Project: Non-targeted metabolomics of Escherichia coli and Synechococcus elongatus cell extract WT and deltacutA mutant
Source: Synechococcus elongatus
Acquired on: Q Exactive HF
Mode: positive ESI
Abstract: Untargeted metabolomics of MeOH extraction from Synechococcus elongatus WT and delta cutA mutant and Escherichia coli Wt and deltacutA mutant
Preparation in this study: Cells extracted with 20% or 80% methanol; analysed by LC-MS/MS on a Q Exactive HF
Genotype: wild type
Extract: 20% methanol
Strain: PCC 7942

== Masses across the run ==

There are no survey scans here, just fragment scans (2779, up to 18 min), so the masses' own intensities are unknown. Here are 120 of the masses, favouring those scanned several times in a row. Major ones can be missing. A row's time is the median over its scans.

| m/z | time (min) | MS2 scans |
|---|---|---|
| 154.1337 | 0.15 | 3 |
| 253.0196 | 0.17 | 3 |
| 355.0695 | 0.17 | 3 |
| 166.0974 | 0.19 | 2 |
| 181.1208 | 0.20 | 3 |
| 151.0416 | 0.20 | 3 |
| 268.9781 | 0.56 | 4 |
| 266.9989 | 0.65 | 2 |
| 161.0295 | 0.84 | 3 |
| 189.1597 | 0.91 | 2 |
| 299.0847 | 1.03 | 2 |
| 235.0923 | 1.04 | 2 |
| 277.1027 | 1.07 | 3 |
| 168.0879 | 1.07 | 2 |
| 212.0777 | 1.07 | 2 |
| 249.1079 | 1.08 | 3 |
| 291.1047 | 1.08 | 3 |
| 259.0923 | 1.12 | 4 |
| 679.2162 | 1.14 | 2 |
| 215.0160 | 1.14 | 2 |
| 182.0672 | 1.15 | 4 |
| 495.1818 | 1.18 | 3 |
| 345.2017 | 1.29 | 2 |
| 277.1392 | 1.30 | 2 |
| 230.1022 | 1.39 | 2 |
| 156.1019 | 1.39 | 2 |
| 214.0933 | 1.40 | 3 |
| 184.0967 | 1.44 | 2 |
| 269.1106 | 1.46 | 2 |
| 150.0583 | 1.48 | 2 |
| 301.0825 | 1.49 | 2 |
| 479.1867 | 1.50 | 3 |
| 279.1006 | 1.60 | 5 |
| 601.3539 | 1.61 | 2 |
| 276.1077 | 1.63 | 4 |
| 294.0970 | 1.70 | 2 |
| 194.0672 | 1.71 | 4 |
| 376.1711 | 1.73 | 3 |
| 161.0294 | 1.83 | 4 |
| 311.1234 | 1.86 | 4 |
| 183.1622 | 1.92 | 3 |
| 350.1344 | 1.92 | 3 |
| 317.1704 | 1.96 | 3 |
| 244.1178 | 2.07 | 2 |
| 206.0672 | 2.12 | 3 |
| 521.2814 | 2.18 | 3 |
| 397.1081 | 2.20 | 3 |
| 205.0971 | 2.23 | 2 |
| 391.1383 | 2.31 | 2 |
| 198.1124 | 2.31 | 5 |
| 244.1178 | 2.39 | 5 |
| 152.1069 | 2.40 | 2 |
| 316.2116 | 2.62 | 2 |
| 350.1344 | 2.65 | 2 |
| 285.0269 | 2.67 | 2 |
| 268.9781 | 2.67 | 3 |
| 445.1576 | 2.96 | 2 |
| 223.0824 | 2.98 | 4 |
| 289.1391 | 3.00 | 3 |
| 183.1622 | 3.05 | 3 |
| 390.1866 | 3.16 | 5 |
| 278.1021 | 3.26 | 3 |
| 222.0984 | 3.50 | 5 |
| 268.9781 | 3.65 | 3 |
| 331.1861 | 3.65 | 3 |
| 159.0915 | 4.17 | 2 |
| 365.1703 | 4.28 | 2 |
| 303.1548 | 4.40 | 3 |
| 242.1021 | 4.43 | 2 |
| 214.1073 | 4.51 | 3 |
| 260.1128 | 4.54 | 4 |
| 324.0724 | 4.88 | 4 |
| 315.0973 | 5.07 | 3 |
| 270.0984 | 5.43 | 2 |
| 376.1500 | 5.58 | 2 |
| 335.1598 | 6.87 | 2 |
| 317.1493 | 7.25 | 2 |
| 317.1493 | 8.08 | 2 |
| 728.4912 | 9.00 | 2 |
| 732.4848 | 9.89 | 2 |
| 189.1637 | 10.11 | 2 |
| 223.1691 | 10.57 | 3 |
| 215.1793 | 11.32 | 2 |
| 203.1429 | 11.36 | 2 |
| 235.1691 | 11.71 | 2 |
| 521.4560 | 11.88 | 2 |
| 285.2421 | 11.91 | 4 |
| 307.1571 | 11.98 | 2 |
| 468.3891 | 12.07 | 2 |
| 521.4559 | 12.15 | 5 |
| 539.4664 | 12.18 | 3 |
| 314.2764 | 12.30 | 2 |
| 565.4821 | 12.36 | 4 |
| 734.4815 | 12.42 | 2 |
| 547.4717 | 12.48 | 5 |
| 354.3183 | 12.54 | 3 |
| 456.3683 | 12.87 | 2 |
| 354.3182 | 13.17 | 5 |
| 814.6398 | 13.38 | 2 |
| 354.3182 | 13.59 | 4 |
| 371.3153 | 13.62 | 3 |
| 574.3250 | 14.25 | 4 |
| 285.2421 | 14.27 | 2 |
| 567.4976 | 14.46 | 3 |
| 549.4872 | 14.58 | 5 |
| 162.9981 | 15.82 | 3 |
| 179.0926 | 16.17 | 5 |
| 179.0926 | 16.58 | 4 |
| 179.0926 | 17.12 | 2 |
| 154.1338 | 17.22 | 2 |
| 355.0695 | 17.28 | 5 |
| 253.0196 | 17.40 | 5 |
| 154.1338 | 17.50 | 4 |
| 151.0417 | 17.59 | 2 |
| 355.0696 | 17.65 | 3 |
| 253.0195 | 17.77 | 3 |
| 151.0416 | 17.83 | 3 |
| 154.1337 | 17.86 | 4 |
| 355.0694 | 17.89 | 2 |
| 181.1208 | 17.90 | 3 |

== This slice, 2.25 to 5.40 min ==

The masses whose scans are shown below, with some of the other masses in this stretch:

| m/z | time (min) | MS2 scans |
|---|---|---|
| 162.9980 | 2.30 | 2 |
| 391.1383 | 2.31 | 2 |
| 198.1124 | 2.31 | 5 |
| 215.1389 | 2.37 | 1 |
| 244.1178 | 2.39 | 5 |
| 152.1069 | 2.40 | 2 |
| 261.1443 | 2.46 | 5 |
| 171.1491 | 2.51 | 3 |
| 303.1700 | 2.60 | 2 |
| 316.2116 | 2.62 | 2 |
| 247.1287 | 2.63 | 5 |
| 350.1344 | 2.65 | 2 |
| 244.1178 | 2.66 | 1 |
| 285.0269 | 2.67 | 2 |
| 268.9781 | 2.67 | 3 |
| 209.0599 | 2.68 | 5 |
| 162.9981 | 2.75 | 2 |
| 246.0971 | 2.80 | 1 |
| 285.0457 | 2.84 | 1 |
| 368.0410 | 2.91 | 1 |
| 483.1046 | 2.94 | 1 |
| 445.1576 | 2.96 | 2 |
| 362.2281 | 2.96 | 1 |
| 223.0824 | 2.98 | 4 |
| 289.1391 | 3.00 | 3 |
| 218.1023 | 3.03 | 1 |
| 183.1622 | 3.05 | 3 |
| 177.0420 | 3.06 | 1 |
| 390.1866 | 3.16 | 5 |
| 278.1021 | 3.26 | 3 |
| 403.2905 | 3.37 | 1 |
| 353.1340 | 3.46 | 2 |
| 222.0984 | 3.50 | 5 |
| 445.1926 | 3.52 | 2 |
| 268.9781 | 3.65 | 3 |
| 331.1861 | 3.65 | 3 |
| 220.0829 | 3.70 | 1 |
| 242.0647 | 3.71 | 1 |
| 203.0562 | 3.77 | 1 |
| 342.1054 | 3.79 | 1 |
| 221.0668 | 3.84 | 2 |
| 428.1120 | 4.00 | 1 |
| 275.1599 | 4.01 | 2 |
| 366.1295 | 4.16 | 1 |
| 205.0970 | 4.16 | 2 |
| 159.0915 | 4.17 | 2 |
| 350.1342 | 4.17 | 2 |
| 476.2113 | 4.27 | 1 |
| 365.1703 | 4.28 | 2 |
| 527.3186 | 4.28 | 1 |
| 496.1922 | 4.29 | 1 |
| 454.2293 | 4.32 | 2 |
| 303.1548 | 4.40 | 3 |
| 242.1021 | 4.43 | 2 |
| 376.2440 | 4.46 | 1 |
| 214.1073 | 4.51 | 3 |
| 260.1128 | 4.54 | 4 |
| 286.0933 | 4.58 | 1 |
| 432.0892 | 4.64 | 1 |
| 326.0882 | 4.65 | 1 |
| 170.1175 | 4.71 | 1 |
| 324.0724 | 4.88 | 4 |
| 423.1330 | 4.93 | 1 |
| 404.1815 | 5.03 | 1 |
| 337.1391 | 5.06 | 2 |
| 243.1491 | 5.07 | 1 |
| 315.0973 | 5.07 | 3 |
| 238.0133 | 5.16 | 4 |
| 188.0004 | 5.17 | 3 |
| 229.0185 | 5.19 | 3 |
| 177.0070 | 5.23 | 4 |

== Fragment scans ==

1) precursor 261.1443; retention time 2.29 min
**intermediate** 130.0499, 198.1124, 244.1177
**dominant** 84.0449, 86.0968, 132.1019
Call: Neutral formula C11H20N2O5 ([M+H]+); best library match gamma-Glutamylleucine, SMILES CC(C)CC(N=C(O)CCC(N)C(=O)O)C(=O)O. Isomers are not excluded. Belongs to Organic acids and derivatives / Carboxylic acids and derivatives.
Annotated peaks: 244.1177: C11H18NO5+ (loss of NH3); 198.1124: C10H16NO3+ (loss of CH5NO2); 132.1019: C6H14NO2+; 130.0499: C5H8NO3+; 86.0968: C5H12N+; 84.0449: C4H6NO+

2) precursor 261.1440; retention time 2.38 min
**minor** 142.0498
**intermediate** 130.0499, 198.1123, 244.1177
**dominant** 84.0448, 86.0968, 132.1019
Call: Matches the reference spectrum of gamma-Glutamylleucine. Formula C11H20N2O5, ion [M+H]+, structure CC(C)CC(N=C(O)CCC(N)C(=O)O)C(=O)O. Isomers are not excluded.
Annotated peaks: 244.1177: C11H18NO5+ (loss of NH3); 198.1123: C10H16NO3+ (loss of CH5NO2); 142.0498: C6H8NO3+; 132.1019: C6H14NO2+; 130.0499: C5H8NO3+; 86.0968: C5H12N+; 84.0448: C4H6NO+

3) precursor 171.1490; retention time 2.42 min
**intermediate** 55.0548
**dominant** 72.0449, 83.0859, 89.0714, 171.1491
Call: Ion C9H19N2O+, likely [M+H]+ of C9H18N2O; structure open. Estimated probability 0.91.
Annotated peaks: 171.1491: C9H19N2O+ (precursor); 89.0714: C3H9N2O+ (loss of C6H10); 83.0859: C6H11+ (loss of C3H8N2O); 72.0449: C3H6NO+ (loss of C6H13N); 55.0548: C4H7+
Structure candidates for C9H18N2O [M+H]+, most likely first: 28% 3-Cyclohexyl-1,1-dimethylurea, CN(C)C(=O)NC1CCCCC1; 72% something else

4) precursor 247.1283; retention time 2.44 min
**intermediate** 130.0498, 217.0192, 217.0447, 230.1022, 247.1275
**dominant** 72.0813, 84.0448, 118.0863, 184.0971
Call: Composition C10H19N2O5+; not identified further. Estimated probability 1.00. Likely class: Carboxylic acids and derivatives.
Annotated peaks: 247.1275: C10H19N2O5+ (precursor); 230.1022: C10H16NO5+ (loss of NH3); 184.0971: C9H14NO3+ (loss of CH5NO2); 130.0498: C5H8NO3+; 118.0863: C5H12NO2+; 84.0448: C4H6NO+; 72.0813: C4H10N+

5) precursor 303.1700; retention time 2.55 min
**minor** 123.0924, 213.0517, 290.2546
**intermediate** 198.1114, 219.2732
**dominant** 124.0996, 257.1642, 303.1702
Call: Composition C17H23N2O3+; not identified further.

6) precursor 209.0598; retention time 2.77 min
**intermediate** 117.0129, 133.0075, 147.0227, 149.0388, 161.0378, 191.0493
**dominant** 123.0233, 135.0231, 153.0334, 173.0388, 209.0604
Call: Formula only (level 4): ion C14H9O2+; adduct uncertain.

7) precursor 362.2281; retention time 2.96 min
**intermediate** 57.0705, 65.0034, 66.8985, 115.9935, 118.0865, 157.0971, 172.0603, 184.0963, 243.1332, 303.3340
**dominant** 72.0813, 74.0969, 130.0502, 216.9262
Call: Low-mass fragments fit 157.0971 C7H13N2O2+, 130.0502 C5H8NO3+, 118.0865 C5H12NO2+, 74.0969 C4H12N+, 72.0813 C4H10N+.

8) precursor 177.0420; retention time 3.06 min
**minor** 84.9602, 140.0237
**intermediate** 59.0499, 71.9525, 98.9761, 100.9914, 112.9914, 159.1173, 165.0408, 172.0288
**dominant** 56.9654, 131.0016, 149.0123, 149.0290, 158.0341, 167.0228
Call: Neutral losses: C2H4 to 149.0123, C2H6O to 131.0016.

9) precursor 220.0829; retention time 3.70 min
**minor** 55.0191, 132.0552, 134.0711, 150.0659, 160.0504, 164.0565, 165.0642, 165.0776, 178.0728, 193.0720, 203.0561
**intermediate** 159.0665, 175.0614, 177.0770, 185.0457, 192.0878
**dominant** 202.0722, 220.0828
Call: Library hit: CCC(=O)c1cnc2[nH]c(N)nc(=O)c2n1; C9H9N5O2; [M+H]+. A positional isomer or stereoisomer could give the same spectrum.
Annotated peaks: 220.0828: C9H10N5O2+ (precursor); 203.0561: C9H7N4O2+ (loss of NH3); 202.0722: C9H8N5O+ (loss of H2O); 193.0720: C8H9N4O2+ (loss of HCN); 192.0878: C8H10N5O+ (loss of CO); 185.0457: C9H5N4O+ (loss of H2O + NH3); 178.0728: C7H8N5O+ (loss of C2H2O); 177.0770: C8H9N4O+ (loss of HNCO); 175.0614: C8H7N4O+ (loss of CH3NO); 165.0776: C7H9N4O+ (loss of C2HNO); 164.0565: C6H6N5O+ (*c1cnc2[nH]c(N)nc(=O)c2n1); 160.0504: C8H6N3O+ (loss of CH4N2O); 159.0665: C8H7N4+ (loss of CH3NO2); 150.0659: C7H8N3O+ (loss of C2H2N2O); 134.0711: C7H8N3+ (loss of C2H2N2O2); 132.0552: C7H6N3+ (loss of C2H4N2O2)

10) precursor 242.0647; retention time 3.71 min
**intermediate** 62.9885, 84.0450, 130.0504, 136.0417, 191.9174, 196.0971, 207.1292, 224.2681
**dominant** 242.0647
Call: Appears at about the same time as scan 9, and together they fit one molecule, C9H9N5O2, as [M+H]+ there and [M+Na]+ here. That would make the ion C9H9N5NaO2+.

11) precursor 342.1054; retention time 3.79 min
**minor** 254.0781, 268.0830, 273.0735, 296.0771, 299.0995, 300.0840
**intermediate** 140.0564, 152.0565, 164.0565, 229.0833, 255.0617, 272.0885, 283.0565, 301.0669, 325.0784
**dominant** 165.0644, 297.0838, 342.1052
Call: Neutral losses: CH3NO to 297.0838. Formula candidates: C13H20N5O2S2+, score 0.57. The first would be C13H19N5O2S2 as [M+H]+. If C13H20N5O2S2+: peaks explained: 325.0784 C13H17N4O2S2+, 300.0840 C12H18N3O2S2+, 299.0995 C12H19N4OS2+, 297.0838 C12H17N4OS2+, 273.0735 C11H17N2O2S2+, 272.0885 C11H18N3OS2+, 255.0617 C11H15N2OS2+, 254.0781 C11H16N3S2+, 229.0833 C10H17N2S2+.

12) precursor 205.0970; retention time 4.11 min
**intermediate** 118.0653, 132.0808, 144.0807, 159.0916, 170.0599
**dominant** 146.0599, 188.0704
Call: Tryptophan, C11H12N2O2, [M+H]+, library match (level 2). SMILES NC(Cc1c[nH]c2ccccc12)C(=O)O The spectrum does not separate it from O=C(O)CNCc1c[nH]c2ccccc12. Class: Indoles and derivatives.
Annotated peaks: 188.0704: C11H10NO2+ (loss of NH3); 170.0599: C11H8NO+ (loss of H2O + NH3); 159.0916: C10H11N2+ (loss of CH2O2); 146.0599: C9H8NO+ (loss of C2H5NO); 144.0807: C10H10N+ (loss of CH3NO2); 132.0808: C9H10N+ (loss of C2H3NO2); 118.0653: C8H8N+ (loss of C3H5NO2)

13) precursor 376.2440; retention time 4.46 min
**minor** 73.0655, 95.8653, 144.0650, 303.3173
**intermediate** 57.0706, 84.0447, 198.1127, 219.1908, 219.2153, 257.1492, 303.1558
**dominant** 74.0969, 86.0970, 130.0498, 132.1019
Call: Low-mass fragments fit 132.1019 C6H14NO2+, 130.0498 C5H8NO3+, 86.0970 C5H12N+, 84.0447 C4H6NO+, 74.0969 C4H12N+. Commonly read as 86.0970 (leucine or isoleucine immonium), though other structures fit.

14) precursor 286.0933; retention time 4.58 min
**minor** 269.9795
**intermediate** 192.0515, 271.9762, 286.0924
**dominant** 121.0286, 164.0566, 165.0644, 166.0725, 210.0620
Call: Best formula C13H11N5O3 as [M+H]+; not identified further.
Annotated peaks: 286.0924: C13H12N5O3+ (precursor); 210.0620: C7H8N5O3+ (loss of C6H4); 192.0515: C7H6N5O2+ (loss of C6H6O); 166.0725: C6H8N5O+; 165.0644: C6H7N5O+•; 164.0566: C6H6N5O+; 121.0286: C7H5O2+

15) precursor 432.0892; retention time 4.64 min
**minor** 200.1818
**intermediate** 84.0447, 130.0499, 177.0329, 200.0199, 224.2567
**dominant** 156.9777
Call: Formula candidates: C16H22N3O7S2+, score 0.55. The first would be C16H21N3O7S2 as [M+H]+. If C16H22N3O7S2+: fragment formulas: 130.0499 C5H8NO3+, 84.0447 C4H6NO+.

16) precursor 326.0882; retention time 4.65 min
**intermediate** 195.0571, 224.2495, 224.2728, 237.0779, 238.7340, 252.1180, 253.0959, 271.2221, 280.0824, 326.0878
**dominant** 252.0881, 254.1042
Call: Neutral losses: CH2O2 to 280.0824, C2H2O3 to 252.0881. Formula candidates: C15H20NO3S2+, score 0.69. The first would be C15H19NO3S2 as [M+H]+. If C15H20NO3S2+: fragments: 280.0824 C14H18NOS2+, 254.1042 C13H20NS2+, 252.0881 C13H18NS2+, 237.0779 C13H17S2+.

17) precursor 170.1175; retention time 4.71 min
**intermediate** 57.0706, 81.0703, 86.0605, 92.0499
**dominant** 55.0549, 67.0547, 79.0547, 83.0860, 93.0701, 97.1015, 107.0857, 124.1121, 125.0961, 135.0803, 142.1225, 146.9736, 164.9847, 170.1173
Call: Composition C9H16NO2+; not identified further. Estimated probability 1.00.
Annotated peaks: 170.1173: C9H16NO2+ (precursor); 142.1225: C8H16NO+ (loss of CO); 135.0803: C9H11O+ (loss of H2O + NH3); 125.0961: C8H13O+ (loss of CH3NO); 124.1121: C8H14N+ (loss of CH2O2); 107.0857: C8H11+ (loss of CH5NO2); 97.1015: C7H13+ (loss of C2H3NO2); 93.0701: C7H9+ (loss of C2H7NO2); 92.0499: C6H6N+; 86.0605: C4H8NO+ (loss of C5H8O); 83.0860: C6H11+ (loss of C3H5NO2); 81.0703: C6H9+ (loss of C3H7NO2); 79.0547: C6H7+ (loss of C3H9NO2); 67.0547: C5H7+; 57.0706: C4H9+; 55.0549: C4H7+

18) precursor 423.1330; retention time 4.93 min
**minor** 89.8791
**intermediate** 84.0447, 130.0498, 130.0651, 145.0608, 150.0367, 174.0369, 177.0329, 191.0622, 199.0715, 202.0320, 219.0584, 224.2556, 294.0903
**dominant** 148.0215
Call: Ion C18H23N4O6S+, likely [M+H]+ of C18H22N4O6S; structure open. Estimated probability 0.99. Likely class: Carboxylic acids and derivatives.
Annotated peaks: 294.0903: C13H16N3O3S+; 219.0584: C11H11N2OS+; 202.0320: C11H8NOS+; 199.0715: C8H11N2O4+; 174.0369: C10H8NS+; 150.0367: C8H8NS+; 148.0215: C8H6NS+; 145.0608: C5H9N2O3+; 130.0651: C9H8N+; 130.0498: C5H8NO3+; 84.0447: C4H6NO+
Structure candidates for C18H22N4O6S [M+H]+, most likely first: 17% NC(CCC(=O)NC(CSc1c[nH]c2ccccc12)C(=O)NCC(=O)O)C(=O)O (in silico); 3% NC(CCC(=O)NC(CSc1cc2ccccc2[nH]1)C(=O)NCC(=O)O)C(=O)O (in silico); 80% something else

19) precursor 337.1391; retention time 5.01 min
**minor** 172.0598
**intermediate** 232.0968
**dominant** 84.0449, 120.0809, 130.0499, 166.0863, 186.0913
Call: Ion C16H21N2O6+, likely [M+H]+ of C16H20N2O6; structure open. Estimated probability 1.00.
Annotated peaks: 232.0968: C13H14NO3+; 186.0913: C12H12NO+; 172.0598: C7H10NO4+; 166.0863: C9H12NO2+; 130.0499: C5H8NO3+; 120.0809: C8H10N+; 84.0449: C4H6NO+
Structure candidates for C16H20N2O6 [M+H]+, most likely first: 19% CC(=O)NC(CCC(=O)NC(Cc1ccccc1)C(=O)O)C(=O)O (in silico); 81% something else

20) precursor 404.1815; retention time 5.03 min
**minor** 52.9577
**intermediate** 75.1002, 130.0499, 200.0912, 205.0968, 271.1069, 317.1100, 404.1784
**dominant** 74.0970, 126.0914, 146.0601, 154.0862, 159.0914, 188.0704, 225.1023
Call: Ion C20H26N3O6+, likely [M+H]+ of C20H25N3O6; structure open. Estimated probability 1.00. Likely class: Carboxylic acids and derivatives.
Annotated peaks: 404.1784: C20H26N3O6+ (precursor); 225.1023: C14H13N2O+; 205.0968: C11H13N2O2+; 200.0912: C9H14NO4+; 188.0704: C11H10NO2+; 159.0914: C10H11N2+; 154.0862: C8H12NO2+; 146.0601: C9H8NO+; 130.0499: C5H8NO3+; 126.0914: C7H12NO+; 74.0970: C4H12N+
Structure candidates for C20H25N3O6 [M+H]+, most likely first: 17% CCCC(=O)NC(CCC(=O)NC(Cc1c[nH]c2ccccc12)C(=O)O)C(=O)O (in silico); 83% something else

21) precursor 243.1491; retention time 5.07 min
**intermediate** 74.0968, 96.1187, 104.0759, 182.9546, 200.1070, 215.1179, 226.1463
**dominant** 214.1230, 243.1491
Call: Ion C15H19N2O+, likely [M+H]+ of C15H18N2O; structure open. Estimated probability 0.76.
Annotated peaks: 243.1491: C15H19N2O+ (precursor); 226.1463: C15H18N2+•; 215.1179: C13H15N2O+ (loss of C2H4); 214.1230: C14H16NO+ (loss of CH3N); 200.1070: C13H14NO+ (loss of C2H5N); 74.0968: C4H12N+

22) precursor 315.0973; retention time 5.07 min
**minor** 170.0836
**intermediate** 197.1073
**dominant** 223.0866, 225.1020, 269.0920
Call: Ion C16H15N2O5+, likely [M+H]+ of C16H14N2O5; structure open. Estimated probability 0.98.
Annotated peaks: 269.0920: C15H13N2O3+ (loss of CH2O2); 225.1020: C14H13N2O+ (loss of C2H2O4); 223.0866: C14H11N2O+ (loss of C2H4O4); 197.1073: C13H13N2+
Structure candidates for C16H14N2O5 [M+H]+, most likely first: 13% O=C(O)C1Cc2c([nH]c3ccccc23)C2(C(=O)O)CCC(=O)N12; 4% O=C(O)c1cccc(C(=O)NC(Cc2ccccc2)C(=O)O)n1; 3% O=C(NC(Cc1ccccc1)C(=O)O)c1ccc(C(=O)O)nc1 (in silico); 80% something else

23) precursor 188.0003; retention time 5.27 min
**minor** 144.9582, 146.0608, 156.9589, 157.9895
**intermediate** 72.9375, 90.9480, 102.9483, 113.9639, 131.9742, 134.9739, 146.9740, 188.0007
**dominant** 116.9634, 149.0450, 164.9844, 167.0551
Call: Likely inorganic or metal-containing ion. Estimated probability 0.80.

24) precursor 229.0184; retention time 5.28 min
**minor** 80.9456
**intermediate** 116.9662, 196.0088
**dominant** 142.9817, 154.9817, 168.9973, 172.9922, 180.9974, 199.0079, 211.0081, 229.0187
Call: Neutral losses: H2O to 211.0081, CH2O to 199.0079, C2H4O2 to 168.9973.

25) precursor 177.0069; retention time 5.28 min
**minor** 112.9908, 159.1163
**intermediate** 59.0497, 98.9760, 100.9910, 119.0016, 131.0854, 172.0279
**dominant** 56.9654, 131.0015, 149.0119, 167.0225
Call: Probably not a sample metabolite as such: calcium adduct ion, CaC4H9O5+. Estimated probability 0.97.

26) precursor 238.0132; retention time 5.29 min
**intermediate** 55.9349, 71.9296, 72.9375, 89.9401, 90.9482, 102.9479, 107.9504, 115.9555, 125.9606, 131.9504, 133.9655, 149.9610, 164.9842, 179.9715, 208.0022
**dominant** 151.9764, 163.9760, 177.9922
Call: Likely inorganic or metal-containing ion. Estimated probability 0.80.

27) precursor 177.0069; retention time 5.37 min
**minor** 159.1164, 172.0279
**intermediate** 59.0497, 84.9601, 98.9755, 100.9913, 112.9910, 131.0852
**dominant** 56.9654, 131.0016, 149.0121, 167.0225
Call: Probably not a sample metabolite as such: calcium adduct ion, CaC4H9O5+. Estimated probability 0.97.

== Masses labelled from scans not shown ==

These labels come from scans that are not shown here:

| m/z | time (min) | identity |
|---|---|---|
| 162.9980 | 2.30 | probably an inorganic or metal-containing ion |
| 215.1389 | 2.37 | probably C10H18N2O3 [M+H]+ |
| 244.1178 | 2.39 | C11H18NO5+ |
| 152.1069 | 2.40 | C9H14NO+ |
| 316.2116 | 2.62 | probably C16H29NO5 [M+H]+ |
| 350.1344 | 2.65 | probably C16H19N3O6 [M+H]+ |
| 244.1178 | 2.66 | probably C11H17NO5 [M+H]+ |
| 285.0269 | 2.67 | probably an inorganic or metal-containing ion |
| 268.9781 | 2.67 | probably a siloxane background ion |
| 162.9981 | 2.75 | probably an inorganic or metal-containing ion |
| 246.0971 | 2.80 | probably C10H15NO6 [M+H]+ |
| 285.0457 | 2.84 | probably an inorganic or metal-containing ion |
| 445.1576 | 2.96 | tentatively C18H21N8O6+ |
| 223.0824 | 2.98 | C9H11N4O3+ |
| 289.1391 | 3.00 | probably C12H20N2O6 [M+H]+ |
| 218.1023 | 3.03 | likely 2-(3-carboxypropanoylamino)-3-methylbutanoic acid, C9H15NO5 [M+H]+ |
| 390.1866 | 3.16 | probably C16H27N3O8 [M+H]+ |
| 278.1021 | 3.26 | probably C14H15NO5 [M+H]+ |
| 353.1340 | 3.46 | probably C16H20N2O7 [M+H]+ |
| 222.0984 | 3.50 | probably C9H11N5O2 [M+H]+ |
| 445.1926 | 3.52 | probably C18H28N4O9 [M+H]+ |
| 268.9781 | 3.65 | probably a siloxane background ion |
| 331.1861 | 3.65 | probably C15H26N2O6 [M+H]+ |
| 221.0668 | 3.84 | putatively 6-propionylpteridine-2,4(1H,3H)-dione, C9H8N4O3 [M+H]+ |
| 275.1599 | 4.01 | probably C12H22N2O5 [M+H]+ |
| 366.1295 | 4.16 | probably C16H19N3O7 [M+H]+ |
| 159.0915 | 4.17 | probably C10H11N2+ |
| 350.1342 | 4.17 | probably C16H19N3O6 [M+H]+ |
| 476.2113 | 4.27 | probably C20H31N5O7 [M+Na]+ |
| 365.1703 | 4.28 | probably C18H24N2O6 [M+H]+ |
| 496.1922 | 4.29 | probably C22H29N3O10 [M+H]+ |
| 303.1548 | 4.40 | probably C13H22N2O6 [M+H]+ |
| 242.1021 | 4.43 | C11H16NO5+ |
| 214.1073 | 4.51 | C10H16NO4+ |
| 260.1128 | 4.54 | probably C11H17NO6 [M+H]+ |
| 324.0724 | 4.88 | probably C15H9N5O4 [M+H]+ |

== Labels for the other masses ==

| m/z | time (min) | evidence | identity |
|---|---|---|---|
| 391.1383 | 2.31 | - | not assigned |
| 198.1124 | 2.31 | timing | probably [M+H-NH3]+ of the molecule that gives 215.1389 (C10H18N2O3) |
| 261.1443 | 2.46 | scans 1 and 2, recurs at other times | putatively gamma-Glutamylleucine or an isomer, C11H20N2O5 [M+H]+ (perhaps background, or a peak's tail) |
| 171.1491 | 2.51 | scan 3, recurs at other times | probably C9H18N2O [M+H]+ (perhaps background, or a peak's tail) |
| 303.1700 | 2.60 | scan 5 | probably C17H23N2O3+ |
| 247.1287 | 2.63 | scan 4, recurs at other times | C10H19N2O5+ (perhaps background, or a peak's tail) |
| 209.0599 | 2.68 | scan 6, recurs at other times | C14H9O2+ (perhaps background, or a peak's tail) |
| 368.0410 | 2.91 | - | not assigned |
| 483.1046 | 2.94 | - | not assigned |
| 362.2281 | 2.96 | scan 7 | not assigned |
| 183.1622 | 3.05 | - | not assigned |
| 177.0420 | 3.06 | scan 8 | not assigned |
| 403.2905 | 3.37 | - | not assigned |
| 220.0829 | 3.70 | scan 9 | putatively CCC(=O)c1cnc2[nH]c(N)nc(=O)c2n1, C9H9N5O2 [M+H]+ |
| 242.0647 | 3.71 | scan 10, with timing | probably [M+Na]+ of the molecule that gives 220.0829 (putatively CCC(=O)c1cnc2[nH]c(N)nc(=O)c2n1) |
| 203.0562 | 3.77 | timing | probably [M+H-NH3]+ of the molecule that gives 220.0829 (putatively CCC(=O)c1cnc2[nH]c(N)nc(=O)c2n1) |
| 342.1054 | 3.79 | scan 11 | not assigned |
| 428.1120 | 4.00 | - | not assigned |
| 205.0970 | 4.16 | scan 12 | putatively Tryptophan or an isomer, C11H12N2O2 [M+H]+ |
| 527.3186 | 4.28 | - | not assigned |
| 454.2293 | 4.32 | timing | probably [M+H]+ of the molecule that gives 476.2113 (C20H31N5O7) |
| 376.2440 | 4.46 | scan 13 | not assigned |
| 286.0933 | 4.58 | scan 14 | probably C13H11N5O3 [M+H]+ |
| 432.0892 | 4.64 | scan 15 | not assigned |
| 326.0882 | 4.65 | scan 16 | not assigned |
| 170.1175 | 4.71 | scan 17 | C9H16NO2+ |
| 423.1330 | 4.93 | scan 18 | probably C18H22N4O6S [M+H]+ |
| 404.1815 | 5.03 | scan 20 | probably C20H25N3O6 [M+H]+ |
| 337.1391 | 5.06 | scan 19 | probably C16H20N2O6 [M+H]+ |
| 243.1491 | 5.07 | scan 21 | probably C15H18N2O [M+H]+ |
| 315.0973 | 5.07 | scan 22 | probably C16H14N2O5 [M+H]+ |
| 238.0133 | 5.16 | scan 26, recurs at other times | probably an inorganic or metal-containing ion (perhaps background, or a peak's tail) |
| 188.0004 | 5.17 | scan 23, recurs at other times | probably an inorganic or metal-containing ion (perhaps background, or a peak's tail) |
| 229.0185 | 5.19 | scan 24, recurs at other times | not assigned (perhaps background, or a peak's tail) |
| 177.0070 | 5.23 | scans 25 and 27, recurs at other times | probably a calcium adduct ion (perhaps background, or a peak's tail) |

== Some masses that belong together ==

- At 2.37 min, 2 masses probably come from one molecule, C10H18N2O3: 215.1389 [M+H]+ and 198.1124 [M+H-NH3]+.
- At 3.70 min, 3 masses probably come from one molecule, putatively CCC(=O)c1cnc2[nH]c(N)nc(=O)c2n1 (C9H9N5O2): 220.0829 [M+H]+, 242.0647 [M+Na]+ and 203.0562 [M+H-NH3]+.
- At 4.27 min, 2 masses probably come from one molecule, C20H31N5O7: 476.2113 [M+Na]+ and 454.2293 [M+H]+.